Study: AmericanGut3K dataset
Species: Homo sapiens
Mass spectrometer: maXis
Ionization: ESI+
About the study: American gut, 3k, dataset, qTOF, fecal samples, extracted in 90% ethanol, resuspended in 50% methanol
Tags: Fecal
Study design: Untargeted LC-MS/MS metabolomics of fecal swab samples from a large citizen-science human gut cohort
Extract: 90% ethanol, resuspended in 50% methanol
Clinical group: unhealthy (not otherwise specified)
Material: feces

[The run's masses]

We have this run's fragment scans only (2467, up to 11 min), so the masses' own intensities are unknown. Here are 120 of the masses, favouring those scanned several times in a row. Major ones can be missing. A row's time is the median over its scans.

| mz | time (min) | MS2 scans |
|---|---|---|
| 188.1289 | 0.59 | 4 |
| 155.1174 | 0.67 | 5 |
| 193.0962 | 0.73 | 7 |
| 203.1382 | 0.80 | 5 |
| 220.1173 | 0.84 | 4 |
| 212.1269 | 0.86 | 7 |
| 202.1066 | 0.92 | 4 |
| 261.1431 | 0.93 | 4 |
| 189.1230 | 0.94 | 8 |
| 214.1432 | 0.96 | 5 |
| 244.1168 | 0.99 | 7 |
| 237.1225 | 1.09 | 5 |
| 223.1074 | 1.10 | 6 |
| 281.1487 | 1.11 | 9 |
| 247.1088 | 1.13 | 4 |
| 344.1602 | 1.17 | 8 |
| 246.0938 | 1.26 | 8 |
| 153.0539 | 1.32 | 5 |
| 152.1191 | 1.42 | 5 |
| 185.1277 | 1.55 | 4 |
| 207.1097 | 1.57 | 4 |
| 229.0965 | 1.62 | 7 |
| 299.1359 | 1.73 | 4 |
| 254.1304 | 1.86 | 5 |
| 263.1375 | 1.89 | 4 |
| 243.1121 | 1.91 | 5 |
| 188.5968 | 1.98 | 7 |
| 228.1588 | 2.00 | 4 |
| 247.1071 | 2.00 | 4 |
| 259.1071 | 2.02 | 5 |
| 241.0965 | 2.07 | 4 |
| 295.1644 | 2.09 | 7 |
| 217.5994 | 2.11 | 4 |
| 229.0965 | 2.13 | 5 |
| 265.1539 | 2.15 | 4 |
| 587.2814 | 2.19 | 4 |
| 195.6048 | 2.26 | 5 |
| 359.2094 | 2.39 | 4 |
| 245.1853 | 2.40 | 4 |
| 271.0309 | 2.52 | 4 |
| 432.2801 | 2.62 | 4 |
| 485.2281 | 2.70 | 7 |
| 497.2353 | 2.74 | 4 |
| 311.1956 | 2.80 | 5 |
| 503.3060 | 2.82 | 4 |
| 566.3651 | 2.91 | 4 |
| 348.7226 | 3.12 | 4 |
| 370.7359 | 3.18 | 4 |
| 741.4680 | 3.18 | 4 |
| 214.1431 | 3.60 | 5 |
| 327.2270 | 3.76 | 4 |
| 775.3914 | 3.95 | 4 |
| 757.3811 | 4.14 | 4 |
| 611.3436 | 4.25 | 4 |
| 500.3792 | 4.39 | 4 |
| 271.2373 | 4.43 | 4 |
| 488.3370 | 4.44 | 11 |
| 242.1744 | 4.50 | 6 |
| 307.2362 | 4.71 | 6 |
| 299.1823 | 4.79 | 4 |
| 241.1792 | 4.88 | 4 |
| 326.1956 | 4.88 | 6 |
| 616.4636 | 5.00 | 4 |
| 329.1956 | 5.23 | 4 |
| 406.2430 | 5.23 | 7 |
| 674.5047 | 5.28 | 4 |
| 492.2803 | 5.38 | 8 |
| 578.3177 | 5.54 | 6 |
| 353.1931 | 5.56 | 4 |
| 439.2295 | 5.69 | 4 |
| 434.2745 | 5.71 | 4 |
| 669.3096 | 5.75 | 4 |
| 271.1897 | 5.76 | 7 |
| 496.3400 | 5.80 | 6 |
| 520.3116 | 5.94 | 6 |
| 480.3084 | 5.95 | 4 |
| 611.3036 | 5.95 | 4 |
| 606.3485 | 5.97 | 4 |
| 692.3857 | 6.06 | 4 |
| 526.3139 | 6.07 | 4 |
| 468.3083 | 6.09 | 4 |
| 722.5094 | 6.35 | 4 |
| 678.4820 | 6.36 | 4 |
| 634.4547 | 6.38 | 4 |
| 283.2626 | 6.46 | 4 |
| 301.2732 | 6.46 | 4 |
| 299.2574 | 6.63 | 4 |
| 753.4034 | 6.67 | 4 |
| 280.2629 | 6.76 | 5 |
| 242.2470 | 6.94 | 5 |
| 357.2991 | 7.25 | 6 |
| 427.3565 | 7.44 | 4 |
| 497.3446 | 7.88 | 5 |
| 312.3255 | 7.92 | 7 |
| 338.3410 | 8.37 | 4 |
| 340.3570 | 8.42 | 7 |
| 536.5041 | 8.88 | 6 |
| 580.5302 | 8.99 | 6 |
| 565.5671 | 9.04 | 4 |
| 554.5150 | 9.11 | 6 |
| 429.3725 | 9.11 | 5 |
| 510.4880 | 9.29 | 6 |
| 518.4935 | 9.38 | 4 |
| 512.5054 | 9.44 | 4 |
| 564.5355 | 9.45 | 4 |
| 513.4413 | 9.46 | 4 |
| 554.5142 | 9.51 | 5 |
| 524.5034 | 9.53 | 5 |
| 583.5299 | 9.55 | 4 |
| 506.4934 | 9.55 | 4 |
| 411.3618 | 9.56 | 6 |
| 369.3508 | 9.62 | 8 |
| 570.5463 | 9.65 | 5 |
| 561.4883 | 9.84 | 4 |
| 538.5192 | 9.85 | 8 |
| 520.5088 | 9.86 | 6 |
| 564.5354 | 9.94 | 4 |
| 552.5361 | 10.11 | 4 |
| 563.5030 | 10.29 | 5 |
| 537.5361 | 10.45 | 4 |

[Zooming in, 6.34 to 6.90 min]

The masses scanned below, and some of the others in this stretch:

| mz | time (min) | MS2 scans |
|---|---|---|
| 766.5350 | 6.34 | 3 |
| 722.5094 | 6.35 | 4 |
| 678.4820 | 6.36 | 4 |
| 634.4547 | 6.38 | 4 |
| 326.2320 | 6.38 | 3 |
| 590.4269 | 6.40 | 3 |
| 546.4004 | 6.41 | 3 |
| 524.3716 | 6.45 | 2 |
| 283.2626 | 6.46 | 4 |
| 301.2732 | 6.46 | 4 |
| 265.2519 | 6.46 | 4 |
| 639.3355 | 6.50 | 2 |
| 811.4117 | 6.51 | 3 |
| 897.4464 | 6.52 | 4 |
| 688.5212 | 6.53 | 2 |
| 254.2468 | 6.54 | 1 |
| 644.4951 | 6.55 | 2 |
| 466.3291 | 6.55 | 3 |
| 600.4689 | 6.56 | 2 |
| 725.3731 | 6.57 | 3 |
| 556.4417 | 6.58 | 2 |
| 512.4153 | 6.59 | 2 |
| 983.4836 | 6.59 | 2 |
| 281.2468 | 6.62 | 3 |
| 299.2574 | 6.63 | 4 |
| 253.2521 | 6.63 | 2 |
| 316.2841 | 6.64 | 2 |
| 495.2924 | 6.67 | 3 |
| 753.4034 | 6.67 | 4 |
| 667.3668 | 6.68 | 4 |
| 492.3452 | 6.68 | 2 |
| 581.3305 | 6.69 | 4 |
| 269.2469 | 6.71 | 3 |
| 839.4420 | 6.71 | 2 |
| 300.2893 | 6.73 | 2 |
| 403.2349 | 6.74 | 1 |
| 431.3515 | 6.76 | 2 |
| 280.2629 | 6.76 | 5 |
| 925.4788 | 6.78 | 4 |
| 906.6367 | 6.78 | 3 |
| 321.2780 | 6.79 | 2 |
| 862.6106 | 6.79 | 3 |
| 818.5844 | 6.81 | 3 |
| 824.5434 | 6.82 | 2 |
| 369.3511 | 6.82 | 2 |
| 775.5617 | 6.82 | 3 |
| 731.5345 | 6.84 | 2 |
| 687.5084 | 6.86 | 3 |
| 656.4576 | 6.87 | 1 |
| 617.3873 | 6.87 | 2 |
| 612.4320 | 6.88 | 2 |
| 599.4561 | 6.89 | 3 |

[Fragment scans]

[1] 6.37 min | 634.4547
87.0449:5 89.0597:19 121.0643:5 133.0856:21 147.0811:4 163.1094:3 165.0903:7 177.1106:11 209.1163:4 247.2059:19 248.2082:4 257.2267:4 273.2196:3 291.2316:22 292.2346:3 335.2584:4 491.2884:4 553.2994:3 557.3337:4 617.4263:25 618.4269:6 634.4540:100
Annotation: Tentative: Nonoxynol-9 (C33H60O10, [M+NH4]+), C(CCCCCCC)Cc1ccc(OCCOCCOCCOCCOCCOCCOCCOCCOCCO)cc1, or a close isomer. (Phenol ethers).
Peaks:
- 634.4540: C33H64NO10+ precursor
- 617.4263: C33H61O10+ (NH3 lost)
- 335.2584: C21H35O3+
- 291.2316: C19H31O2+
- 273.2196: C19H29O+
- 247.2059: C17H27O+
- 209.1163: C12H17O3+
- 165.0903: C10H13O2+
- 133.0856: C6H13O3+
- 121.0643: C8H9O+
- 89.0597: C4H9O2+

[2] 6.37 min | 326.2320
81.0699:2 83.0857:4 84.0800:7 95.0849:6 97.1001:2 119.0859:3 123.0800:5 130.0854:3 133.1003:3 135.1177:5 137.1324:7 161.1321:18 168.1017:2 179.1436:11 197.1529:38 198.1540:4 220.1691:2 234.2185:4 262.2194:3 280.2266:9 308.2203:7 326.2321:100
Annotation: Likely formula C18H31NO4 ([M+H]+, ion C18H32NO4+).
Peaks:
- 326.2321: C18H32NO4+ precursor
- 308.2203: C18H30NO3+ (H2O lost)
- 280.2266: C17H30NO2+ (CH2O2 lost)
- 220.1691: C14H22NO+
- 197.1529: C12H21O2+
- 168.1017: C9H14NO2+
- 161.1321: C12H17+
- 137.1324: C10H17+
- 133.1003: C10H13+
- 130.0854: C6H12NO2+
- 123.0800: C8H11O+
- 119.0859: C9H11+
- 97.1001: C7H13+
- 95.0849: C7H11+
- 84.0800: C5H10N+
- 83.0857: C6H11+
- 81.0699: C6H9+

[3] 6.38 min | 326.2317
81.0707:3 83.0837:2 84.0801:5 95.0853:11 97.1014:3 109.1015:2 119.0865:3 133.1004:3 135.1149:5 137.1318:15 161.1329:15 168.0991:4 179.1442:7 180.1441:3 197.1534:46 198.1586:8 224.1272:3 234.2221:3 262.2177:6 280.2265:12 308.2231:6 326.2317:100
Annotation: Likely formula C18H31NO4 ([M+H]+, ion C18H32NO4+).
Peaks:
- 326.2317: C18H32NO4+ precursor
- 280.2265: C17H30NO2+ (CH2O2 lost)
- 234.2221: C16H28N+ (C2H4O4 lost)
- 224.1272: C12H18NO3+
- 197.1534: C12H21O2+
- 161.1329: C12H17+
- 137.1318: C10H17+
- 133.1004: C10H13+
- 109.1015: C8H13+
- 97.1014: C7H13+
- 95.0853: C7H11+
- 84.0801: C5H10N+

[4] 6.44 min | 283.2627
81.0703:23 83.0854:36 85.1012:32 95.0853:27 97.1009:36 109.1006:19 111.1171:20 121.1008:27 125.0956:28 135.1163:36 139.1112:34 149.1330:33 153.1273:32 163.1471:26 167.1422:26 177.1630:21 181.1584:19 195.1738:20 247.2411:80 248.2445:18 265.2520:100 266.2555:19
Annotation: Ion formula C18H35O2+; adduct and structure open.
Peaks:
- 265.2520: C18H33O+ (H2O lost)
- 247.2411: C18H31+ (2 H2O lost)
- 195.1738: C13H23O+ (C5H12O lost)
- 181.1584: C12H21O+
- 167.1422: C11H19O+
- 153.1273: C10H17O+
- 139.1112: C9H15O+
- 135.1163: C10H15+
- 125.0956: C8H13O+
- 121.1008: C9H13+
- 111.1171: C8H15+
- 109.1006: C8H13+
- 97.1009: C7H13+
- 95.0853: C7H11+
- 85.1012: C6H13+
- 83.0854: C6H11+
- 81.0703: C6H9+

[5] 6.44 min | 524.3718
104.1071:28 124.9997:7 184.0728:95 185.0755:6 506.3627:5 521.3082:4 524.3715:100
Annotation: lysophosphatidylcholine; LPC 18:0; C26H54NO7P; [M+H]+.
Peaks:
- 524.3715: C26H55NO7P+ precursor
- 184.0728: C5H15NO4P+
- 124.9997: C2H6O4P+
- 104.1071: C5H14NO+

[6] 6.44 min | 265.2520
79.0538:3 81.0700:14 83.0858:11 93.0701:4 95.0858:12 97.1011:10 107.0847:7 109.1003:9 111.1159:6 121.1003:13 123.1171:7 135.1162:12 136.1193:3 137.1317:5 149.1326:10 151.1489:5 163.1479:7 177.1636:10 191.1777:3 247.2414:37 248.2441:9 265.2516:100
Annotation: Ion formula C18H33O+; adduct and structure open. Class: Fatty Acyls.
Peaks:
- 265.2516: C18H33O+ precursor
- 247.2414: C18H31+ (H2O lost)
- 177.1636: C13H21+ (C5H12O lost)
- 163.1479: C12H19+
- 149.1326: C11H17+
- 137.1317: C10H17+
- 135.1162: C10H15+
- 123.1171: C9H15+
- 121.1003: C9H13+
- 111.1159: C8H15+
- 109.1003: C8H13+
- 107.0847: C8H11+
- 97.1011: C7H13+
- 95.0858: C7H11+
- 93.0701: C7H9+
- 83.0858: C6H11+
- 81.0700: C6H9+
- 79.0538: C6H7+

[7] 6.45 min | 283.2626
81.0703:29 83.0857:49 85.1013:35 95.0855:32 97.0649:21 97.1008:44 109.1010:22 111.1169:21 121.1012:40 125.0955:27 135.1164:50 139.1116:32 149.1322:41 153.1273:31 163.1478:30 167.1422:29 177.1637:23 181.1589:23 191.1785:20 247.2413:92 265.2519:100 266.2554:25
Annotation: Ion formula C18H35O2+; adduct and structure open.
Peaks:
- 265.2519: C18H33O+ (H2O lost)
- 247.2413: C18H31+ (2 H2O lost)
- 181.1589: C12H21O+
- 167.1422: C11H19O+
- 153.1273: C10H17O+
- 149.1322: C11H17+
- 139.1116: C9H15O+
- 135.1164: C10H15+
- 125.0955: C8H13O+
- 121.1012: C9H13+
- 111.1169: C8H15+
- 109.1010: C8H13+
- 97.1008: C7H13+
- 97.0649: C6H9O+
- 95.0855: C7H11+
- 85.1013: C6H13+
- 83.0857: C6H11+
- 81.0703: C6H9+

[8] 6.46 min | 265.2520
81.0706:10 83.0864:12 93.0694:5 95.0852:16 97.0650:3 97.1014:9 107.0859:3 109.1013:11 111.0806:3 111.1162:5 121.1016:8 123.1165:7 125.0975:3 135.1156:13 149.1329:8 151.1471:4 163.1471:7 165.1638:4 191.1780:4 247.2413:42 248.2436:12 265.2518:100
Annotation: Ion formula C18H33O+; adduct and structure open. Class: Fatty Acyls.
Peaks:
- 265.2518: C18H33O+ precursor
- 247.2413: C18H31+ (H2O lost)
- 191.1780: C14H23+ (C4H10O lost)
- 165.1638: C12H21+
- 163.1471: C12H19+
- 151.1471: C11H19+
- 149.1329: C11H17+
- 135.1156: C10H15+
- 123.1165: C9H15+
- 121.1016: C9H13+
- 111.1162: C8H15+
- 111.0806: C7H11O+
- 109.1013: C8H13+
- 107.0859: C8H11+
- 97.1014: C7H13+
- 97.0650: C6H9O+
- 95.0852: C7H11+
- 93.0694: C7H9+
- 81.0706: C6H9+

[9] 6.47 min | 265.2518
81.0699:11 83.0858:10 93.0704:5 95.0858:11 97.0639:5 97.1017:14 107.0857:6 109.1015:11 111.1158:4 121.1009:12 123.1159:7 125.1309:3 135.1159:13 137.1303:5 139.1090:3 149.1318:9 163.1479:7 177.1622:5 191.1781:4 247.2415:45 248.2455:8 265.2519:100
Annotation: Ion formula C18H33O+; adduct and structure open. Class: Fatty Acyls.
Peaks:
- 265.2519: C18H33O+ precursor
- 247.2415: C18H31+ (H2O lost)
- 191.1781: C14H23+ (C4H10O lost)
- 163.1479: C12H19+
- 149.1318: C11H17+
- 135.1159: C10H15+
- 123.1159: C9H15+
- 121.1009: C9H13+
- 111.1158: C8H15+
- 109.1015: C8H13+
- 107.0857: C8H11+
- 97.1017: C7H13+
- 97.0639: C6H9O+
- 95.0858: C7H11+
- 93.0704: C7H9+
- 83.0858: C6H11+
- 81.0699: C6H9+

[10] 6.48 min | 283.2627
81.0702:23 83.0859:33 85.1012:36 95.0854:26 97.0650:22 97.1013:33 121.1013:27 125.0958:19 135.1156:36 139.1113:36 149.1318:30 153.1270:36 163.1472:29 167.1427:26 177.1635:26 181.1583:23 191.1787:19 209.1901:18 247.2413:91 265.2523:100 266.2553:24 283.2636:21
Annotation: Ion formula C18H35O2+; adduct and structure open.
Peaks:
- 283.2636: C18H35O2+ precursor
- 265.2523: C18H33O+ (H2O lost)
- 247.2413: C18H31+ (2 H2O lost)
- 209.1901: C14H25O+ (C4H10O lost)
- 181.1583: C12H21O+
- 167.1427: C11H19O+
- 153.1270: C10H17O+
- 149.1318: C11H17+
- 139.1113: C9H15O+
- 135.1156: C10H15+
- 125.0958: C8H13O+
- 121.1013: C9H13+
- 97.1013: C7H13+
- 97.0650: C6H9O+
- 95.0854: C7H11+
- 85.1012: C6H13+
- 83.0859: C6H11+
- 81.0702: C6H9+

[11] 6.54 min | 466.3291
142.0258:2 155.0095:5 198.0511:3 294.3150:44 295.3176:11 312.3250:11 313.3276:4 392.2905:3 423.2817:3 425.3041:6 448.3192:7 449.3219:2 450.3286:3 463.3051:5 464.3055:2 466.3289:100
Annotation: Ion formula C23H49NO6P+; adduct and structure open. Class: Glycerophospholipids.
Peaks:
- 466.3289: C23H49NO6P+ precursor
- 448.3192: C23H47NO5P+ (H2O lost)
- 392.2905: C20H43NO4P+ (C3H6O2 lost)
- 312.3250: C20H42NO+
- 294.3150: C20H40N+
- 198.0511: C5H13NO5P+
- 155.0095: C3H8O5P+
- 142.0258: C2H9NO4P+

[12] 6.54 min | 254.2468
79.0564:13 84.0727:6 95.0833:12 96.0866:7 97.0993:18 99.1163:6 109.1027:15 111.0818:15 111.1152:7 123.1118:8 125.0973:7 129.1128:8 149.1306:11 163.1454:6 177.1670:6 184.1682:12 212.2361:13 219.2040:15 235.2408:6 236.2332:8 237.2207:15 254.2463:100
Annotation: Best ion formula, uncertain: C16H32NO+.

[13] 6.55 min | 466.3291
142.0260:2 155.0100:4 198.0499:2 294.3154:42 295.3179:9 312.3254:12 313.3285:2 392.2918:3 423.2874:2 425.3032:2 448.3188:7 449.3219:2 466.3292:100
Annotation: Ion formula C23H49NO6P+; adduct and structure open. Class: Glycerophospholipids.
Peaks:
- 466.3292: C23H49NO6P+ precursor
- 448.3188: C23H47NO5P+ (H2O lost)
- 425.3032: C21H46O6P+ (C2H3N lost)
- 423.2874: C21H44O6P+ (C2H5N lost)
- 392.2918: C20H43NO4P+ (C3H6O2 lost)
- 312.3254: C20H42NO+
- 294.3154: C20H40N+
- 155.0100: C3H8O5P+
- 142.0260: C2H9NO4P+

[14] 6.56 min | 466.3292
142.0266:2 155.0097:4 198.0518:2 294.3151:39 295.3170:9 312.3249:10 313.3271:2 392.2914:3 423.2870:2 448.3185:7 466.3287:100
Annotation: Ion formula C23H49NO6P+; adduct and structure open. Class: Glycerophospholipids.
Peaks:
- 466.3287: C23H49NO6P+ precursor
- 448.3185: C23H47NO5P+ (H2O lost)
- 423.2870: C21H44O6P+ (C2H5N lost)
- 392.2914: C20H43NO4P+ (C3H6O2 lost)
- 312.3249: C20H42NO+
- 294.3151: C20H40N+
- 198.0518: C5H13NO5P+
- 155.0097: C3H8O5P+
- 142.0266: C2H9NO4P+

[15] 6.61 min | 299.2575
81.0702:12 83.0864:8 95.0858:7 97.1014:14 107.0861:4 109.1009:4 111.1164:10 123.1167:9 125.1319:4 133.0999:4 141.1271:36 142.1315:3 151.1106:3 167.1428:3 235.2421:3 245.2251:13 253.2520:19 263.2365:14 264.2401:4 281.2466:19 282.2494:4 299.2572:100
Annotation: Ion formula C18H35O3+; adduct and structure open. Class: Fatty Acyls.
Peaks:
- 299.2572: C18H35O3+ precursor
- 281.2466: C18H33O2+ (H2O lost)
- 263.2365: C18H31O+ (2 H2O lost)
- 253.2520: C17H33O+ (CH2O2 lost)
- 245.2251: C18H29+ (3 H2O lost)
- 235.2421: C17H31+ (CH2O2 + H2O lost)
- 167.1428: C11H19O+
- 151.1106: C10H15O+
- 141.1271: C9H17O+
- 133.0999: C10H13+
- 125.1319: C9H17+
- 123.1167: C9H15+
- 111.1164: C8H15+
- 109.1009: C8H13+
- 107.0861: C8H11+
- 97.1014: C7H13+
- 95.0858: C7H11+
- 81.0702: C6H9+

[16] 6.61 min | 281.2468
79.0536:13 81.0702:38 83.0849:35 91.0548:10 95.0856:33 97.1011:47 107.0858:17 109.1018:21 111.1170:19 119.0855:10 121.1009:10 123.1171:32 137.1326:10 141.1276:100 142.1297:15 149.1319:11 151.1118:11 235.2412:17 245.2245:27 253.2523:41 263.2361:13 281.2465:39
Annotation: Ion formula C18H33O2+; adduct and structure open.
Peaks:
- 281.2465: C18H33O2+ precursor
- 263.2361: C18H31O+ (H2O lost)
- 253.2523: C17H33O+ (CO lost)
- 245.2245: C18H29+ (2 H2O lost)
- 235.2412: C17H31+ (CH2O2 lost)
- 151.1118: C10H15O+
- 149.1319: C11H17+
- 141.1276: C9H17O+
- 137.1326: C10H17+
- 123.1171: C9H15+
- 121.1009: C9H13+
- 119.0855: C9H11+
- 111.1170: C8H15+
- 109.1018: C8H13+
- 107.0858: C8H11+
- 97.1011: C7H13+
- 95.0856: C7H11+
- 91.0548: C7H7+
- 83.0849: C6H11+
- 81.0702: C6H9+
- 79.0536: C6H7+

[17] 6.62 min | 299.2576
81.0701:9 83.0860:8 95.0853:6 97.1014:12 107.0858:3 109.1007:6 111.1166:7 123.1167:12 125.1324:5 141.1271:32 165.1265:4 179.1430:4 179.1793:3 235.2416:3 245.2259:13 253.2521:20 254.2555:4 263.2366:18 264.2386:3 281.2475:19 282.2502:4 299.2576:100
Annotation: Ion formula C18H35O3+; adduct and structure open. Class: Fatty Acyls.
Peaks:
- 299.2576: C18H35O3+ precursor
- 281.2475: C18H33O2+ (H2O lost)
- 263.2366: C18H31O+ (2 H2O lost)
- 253.2521: C17H33O+ (CH2O2 lost)
- 245.2259: C18H29+ (3 H2O lost)
- 235.2416: C17H31+ (CH2O2 + H2O lost)
- 179.1793: C13H23+
- 141.1271: C9H17O+
- 125.1324: C9H17+
- 123.1167: C9H15+
- 111.1166: C8H15+
- 109.1007: C8H13+
- 107.0858: C8H11+
- 97.1014: C7H13+
- 95.0853: C7H11+
- 83.0860: C6H11+
- 81.0701: C6H9+

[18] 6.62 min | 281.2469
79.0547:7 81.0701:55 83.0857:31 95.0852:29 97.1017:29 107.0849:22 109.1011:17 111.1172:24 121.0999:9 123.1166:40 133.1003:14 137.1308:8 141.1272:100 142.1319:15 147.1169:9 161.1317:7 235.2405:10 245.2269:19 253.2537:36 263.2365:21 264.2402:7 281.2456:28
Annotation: Ion formula C18H33O2+; adduct and structure open.
Peaks:
- 281.2456: C18H33O2+ precursor
- 263.2365: C18H31O+ (H2O lost)
- 245.2269: C18H29+ (2 H2O lost)
- 235.2405: C17H31+ (CH2O2 lost)
- 147.1169: C11H15+
- 141.1272: C9H17O+
- 133.1003: C10H13+
- 123.1166: C9H15+
- 121.0999: C9H13+
- 111.1172: C8H15+
- 109.1011: C8H13+
- 107.0849: C8H11+
- 97.1017: C7H13+
- 95.0852: C7H11+
- 83.0857: C6H11+
- 81.0701: C6H9+
- 79.0547: C6H7+

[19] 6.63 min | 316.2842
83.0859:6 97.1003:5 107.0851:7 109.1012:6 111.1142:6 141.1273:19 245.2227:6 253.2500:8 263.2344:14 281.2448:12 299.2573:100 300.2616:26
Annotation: Ion formula C18H38NO3+; adduct and structure open. This ion alone may not settle the call.
Peaks:
- 299.2573: C18H35O3+ (NH3 lost)
- 141.1273: C9H17O+
- 109.1012: C8H13+
- 107.0851: C8H11+
- 97.1003: C7H13+
- 83.0859: C6H11+

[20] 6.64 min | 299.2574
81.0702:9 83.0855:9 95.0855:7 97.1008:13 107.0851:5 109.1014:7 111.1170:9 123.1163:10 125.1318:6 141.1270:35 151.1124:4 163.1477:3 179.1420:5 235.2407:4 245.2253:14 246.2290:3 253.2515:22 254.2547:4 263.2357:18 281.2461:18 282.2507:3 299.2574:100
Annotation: Ion formula C18H35O3+; adduct and structure open. Class: Fatty Acyls.
Peaks:
- 299.2574: C18H35O3+ precursor
- 281.2461: C18H33O2+ (H2O lost)
- 263.2357: C18H31O+ (2 H2O lost)
- 253.2515: C17H33O+ (CH2O2 lost)
- 245.2253: C18H29+ (3 H2O lost)
- 235.2407: C17H31+ (CH2O2 + H2O lost)
- 163.1477: C12H19+
- 141.1270: C9H17O+
- 125.1318: C9H17+
- 123.1163: C9H15+
- 111.1170: C8H15+
- 109.1014: C8H13+
- 107.0851: C8H11+
- 97.1008: C7H13+
- 95.0855: C7H11+
- 83.0855: C6H11+
- 81.0702: C6H9+

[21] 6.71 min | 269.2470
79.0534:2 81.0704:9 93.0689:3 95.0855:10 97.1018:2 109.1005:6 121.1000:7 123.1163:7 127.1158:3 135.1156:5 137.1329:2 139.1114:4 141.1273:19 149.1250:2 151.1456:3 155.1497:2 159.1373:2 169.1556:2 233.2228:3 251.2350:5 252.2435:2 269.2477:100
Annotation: Ion formula C17H33O2+; adduct and structure open.
Peaks:
- 269.2477: C17H33O2+ precursor
- 251.2350: C17H31O+ (H2O lost)
- 159.1373: C9H19O2+
- 141.1273: C9H17O+
- 139.1114: C9H15O+
- 137.1329: C10H17+
- 135.1156: C10H15+
- 123.1163: C9H15+
- 121.1000: C9H13+
- 109.1005: C8H13+
- 97.1018: C7H13+
- 95.0855: C7H11+
- 93.0689: C7H9+
- 81.0704: C6H9+
- 79.0534: C6H7+

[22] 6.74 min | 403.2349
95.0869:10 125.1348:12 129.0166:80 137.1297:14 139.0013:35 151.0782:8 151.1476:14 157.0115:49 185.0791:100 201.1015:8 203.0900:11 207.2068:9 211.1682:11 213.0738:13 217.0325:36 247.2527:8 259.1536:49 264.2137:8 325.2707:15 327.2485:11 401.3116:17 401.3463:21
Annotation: Best ion formula, uncertain: C24H32N2NaO2+. Much of the strong signal is not assigned to this ion.

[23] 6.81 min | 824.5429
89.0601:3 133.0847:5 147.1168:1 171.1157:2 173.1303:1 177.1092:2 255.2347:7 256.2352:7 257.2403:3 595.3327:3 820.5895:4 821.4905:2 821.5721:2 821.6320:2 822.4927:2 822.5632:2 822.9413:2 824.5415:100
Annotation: Small ions: 171.1157 C13H15+, 147.1168 C11H15+, 89.0601 C4H9O2+. Possible markers: 89.0601 (polyethylene glycol unit).

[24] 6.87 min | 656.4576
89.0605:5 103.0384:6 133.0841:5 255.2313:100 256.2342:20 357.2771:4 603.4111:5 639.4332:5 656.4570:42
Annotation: Likely formula C32H62O12 ([M+NH4]+, ion C32H66NO12+).
Peaks:
- 656.4570: C32H66NO12+ precursor
- 603.4111: C32H59O10+ (2 H2O + NH3 lost)
- 357.2771: C24H37O2+
- 255.2313: C16H31O2+
- 103.0384: C4H7O3+
Ranked candidates for C32H62O12 [M+NH4]+:
- CCCCCCCCCCCCCC(=O)OCCOCCOCCOCCOCCOCCOCCOCCOCC(=O)O (in silico) (19%)
- none of these (81%)

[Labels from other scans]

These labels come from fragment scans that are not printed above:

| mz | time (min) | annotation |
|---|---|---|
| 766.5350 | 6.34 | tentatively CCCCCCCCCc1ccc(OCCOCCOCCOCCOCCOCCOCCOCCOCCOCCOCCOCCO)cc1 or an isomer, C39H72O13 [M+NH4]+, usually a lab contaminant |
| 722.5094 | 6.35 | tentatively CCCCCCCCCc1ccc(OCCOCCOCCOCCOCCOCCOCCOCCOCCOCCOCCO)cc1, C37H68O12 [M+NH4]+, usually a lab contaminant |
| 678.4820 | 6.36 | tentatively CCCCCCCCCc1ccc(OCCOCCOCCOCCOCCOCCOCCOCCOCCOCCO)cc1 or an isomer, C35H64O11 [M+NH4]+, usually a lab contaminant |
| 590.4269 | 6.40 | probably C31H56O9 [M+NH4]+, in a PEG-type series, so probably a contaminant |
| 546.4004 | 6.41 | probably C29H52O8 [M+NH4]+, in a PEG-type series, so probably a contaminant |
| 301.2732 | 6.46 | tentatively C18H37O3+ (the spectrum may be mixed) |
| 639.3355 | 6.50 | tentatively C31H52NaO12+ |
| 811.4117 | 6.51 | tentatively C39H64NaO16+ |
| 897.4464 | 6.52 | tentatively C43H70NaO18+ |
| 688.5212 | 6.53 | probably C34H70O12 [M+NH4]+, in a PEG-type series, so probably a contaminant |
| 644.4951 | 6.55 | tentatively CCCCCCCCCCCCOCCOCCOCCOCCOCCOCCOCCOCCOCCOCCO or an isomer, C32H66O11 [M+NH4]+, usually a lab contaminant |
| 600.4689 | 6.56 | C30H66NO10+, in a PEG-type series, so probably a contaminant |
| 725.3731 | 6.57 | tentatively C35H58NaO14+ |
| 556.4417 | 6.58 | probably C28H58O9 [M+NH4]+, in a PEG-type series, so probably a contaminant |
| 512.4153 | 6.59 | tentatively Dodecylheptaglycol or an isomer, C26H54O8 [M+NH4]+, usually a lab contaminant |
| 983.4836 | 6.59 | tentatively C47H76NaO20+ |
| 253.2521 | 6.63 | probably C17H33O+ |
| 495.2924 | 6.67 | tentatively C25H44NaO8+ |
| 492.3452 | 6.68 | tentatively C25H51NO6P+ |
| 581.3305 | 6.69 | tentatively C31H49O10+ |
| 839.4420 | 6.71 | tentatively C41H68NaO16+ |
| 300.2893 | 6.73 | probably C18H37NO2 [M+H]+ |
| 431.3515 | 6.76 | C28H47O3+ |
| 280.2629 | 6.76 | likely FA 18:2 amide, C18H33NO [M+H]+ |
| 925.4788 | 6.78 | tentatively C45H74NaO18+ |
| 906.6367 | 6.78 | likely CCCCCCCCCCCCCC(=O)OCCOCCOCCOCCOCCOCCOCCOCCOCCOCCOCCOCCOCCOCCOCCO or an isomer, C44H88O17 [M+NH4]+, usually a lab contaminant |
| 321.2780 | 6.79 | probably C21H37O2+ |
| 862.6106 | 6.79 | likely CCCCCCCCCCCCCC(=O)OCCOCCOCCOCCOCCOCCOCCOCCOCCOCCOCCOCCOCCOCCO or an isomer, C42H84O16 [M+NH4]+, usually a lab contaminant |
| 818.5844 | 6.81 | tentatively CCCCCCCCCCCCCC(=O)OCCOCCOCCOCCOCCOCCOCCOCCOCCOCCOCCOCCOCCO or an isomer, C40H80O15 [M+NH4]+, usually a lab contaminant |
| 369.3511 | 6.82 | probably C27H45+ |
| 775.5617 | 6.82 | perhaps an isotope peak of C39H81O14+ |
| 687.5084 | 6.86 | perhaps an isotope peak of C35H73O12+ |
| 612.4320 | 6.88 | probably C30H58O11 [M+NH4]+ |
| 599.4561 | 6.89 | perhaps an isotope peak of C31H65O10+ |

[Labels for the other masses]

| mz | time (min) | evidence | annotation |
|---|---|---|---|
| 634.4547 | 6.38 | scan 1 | tentatively Nonoxynol-9 or an isomer, C33H60O10 [M+NH4]+, usually a lab contaminant |
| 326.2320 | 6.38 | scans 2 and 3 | probably C18H31NO4 [M+H]+ |
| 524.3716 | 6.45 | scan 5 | LPC 18:0, C26H54NO7P [M+H]+ |
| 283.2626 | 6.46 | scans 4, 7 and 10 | C18H35O2+ |
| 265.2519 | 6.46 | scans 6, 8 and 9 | C18H33O+ |
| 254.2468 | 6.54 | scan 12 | tentatively C16H32NO+ |
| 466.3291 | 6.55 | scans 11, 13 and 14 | C23H49NO6P+ |
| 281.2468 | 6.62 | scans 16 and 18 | C18H33O2+ |
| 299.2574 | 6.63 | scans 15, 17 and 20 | C18H35O3+ |
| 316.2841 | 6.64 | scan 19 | probably C18H38NO3+ |
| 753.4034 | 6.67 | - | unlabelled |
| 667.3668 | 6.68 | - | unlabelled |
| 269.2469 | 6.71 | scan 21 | C17H33O2+ |
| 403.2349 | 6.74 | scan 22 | tentatively C24H32N2NaO2+ (the spectrum may be mixed) |
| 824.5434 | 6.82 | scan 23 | unlabelled |
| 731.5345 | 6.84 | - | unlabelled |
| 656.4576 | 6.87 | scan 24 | probably C32H62O12 [M+NH4]+ |
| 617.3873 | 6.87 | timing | probably [M+Na]+ of the molecule that gives 612.4320 (C30H58O11) |

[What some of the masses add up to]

- At 6.88 min, 2 masses probably come from one molecule, C30H58O11: 612.4320 [M+NH4]+ and 617.3873 [M+Na]+.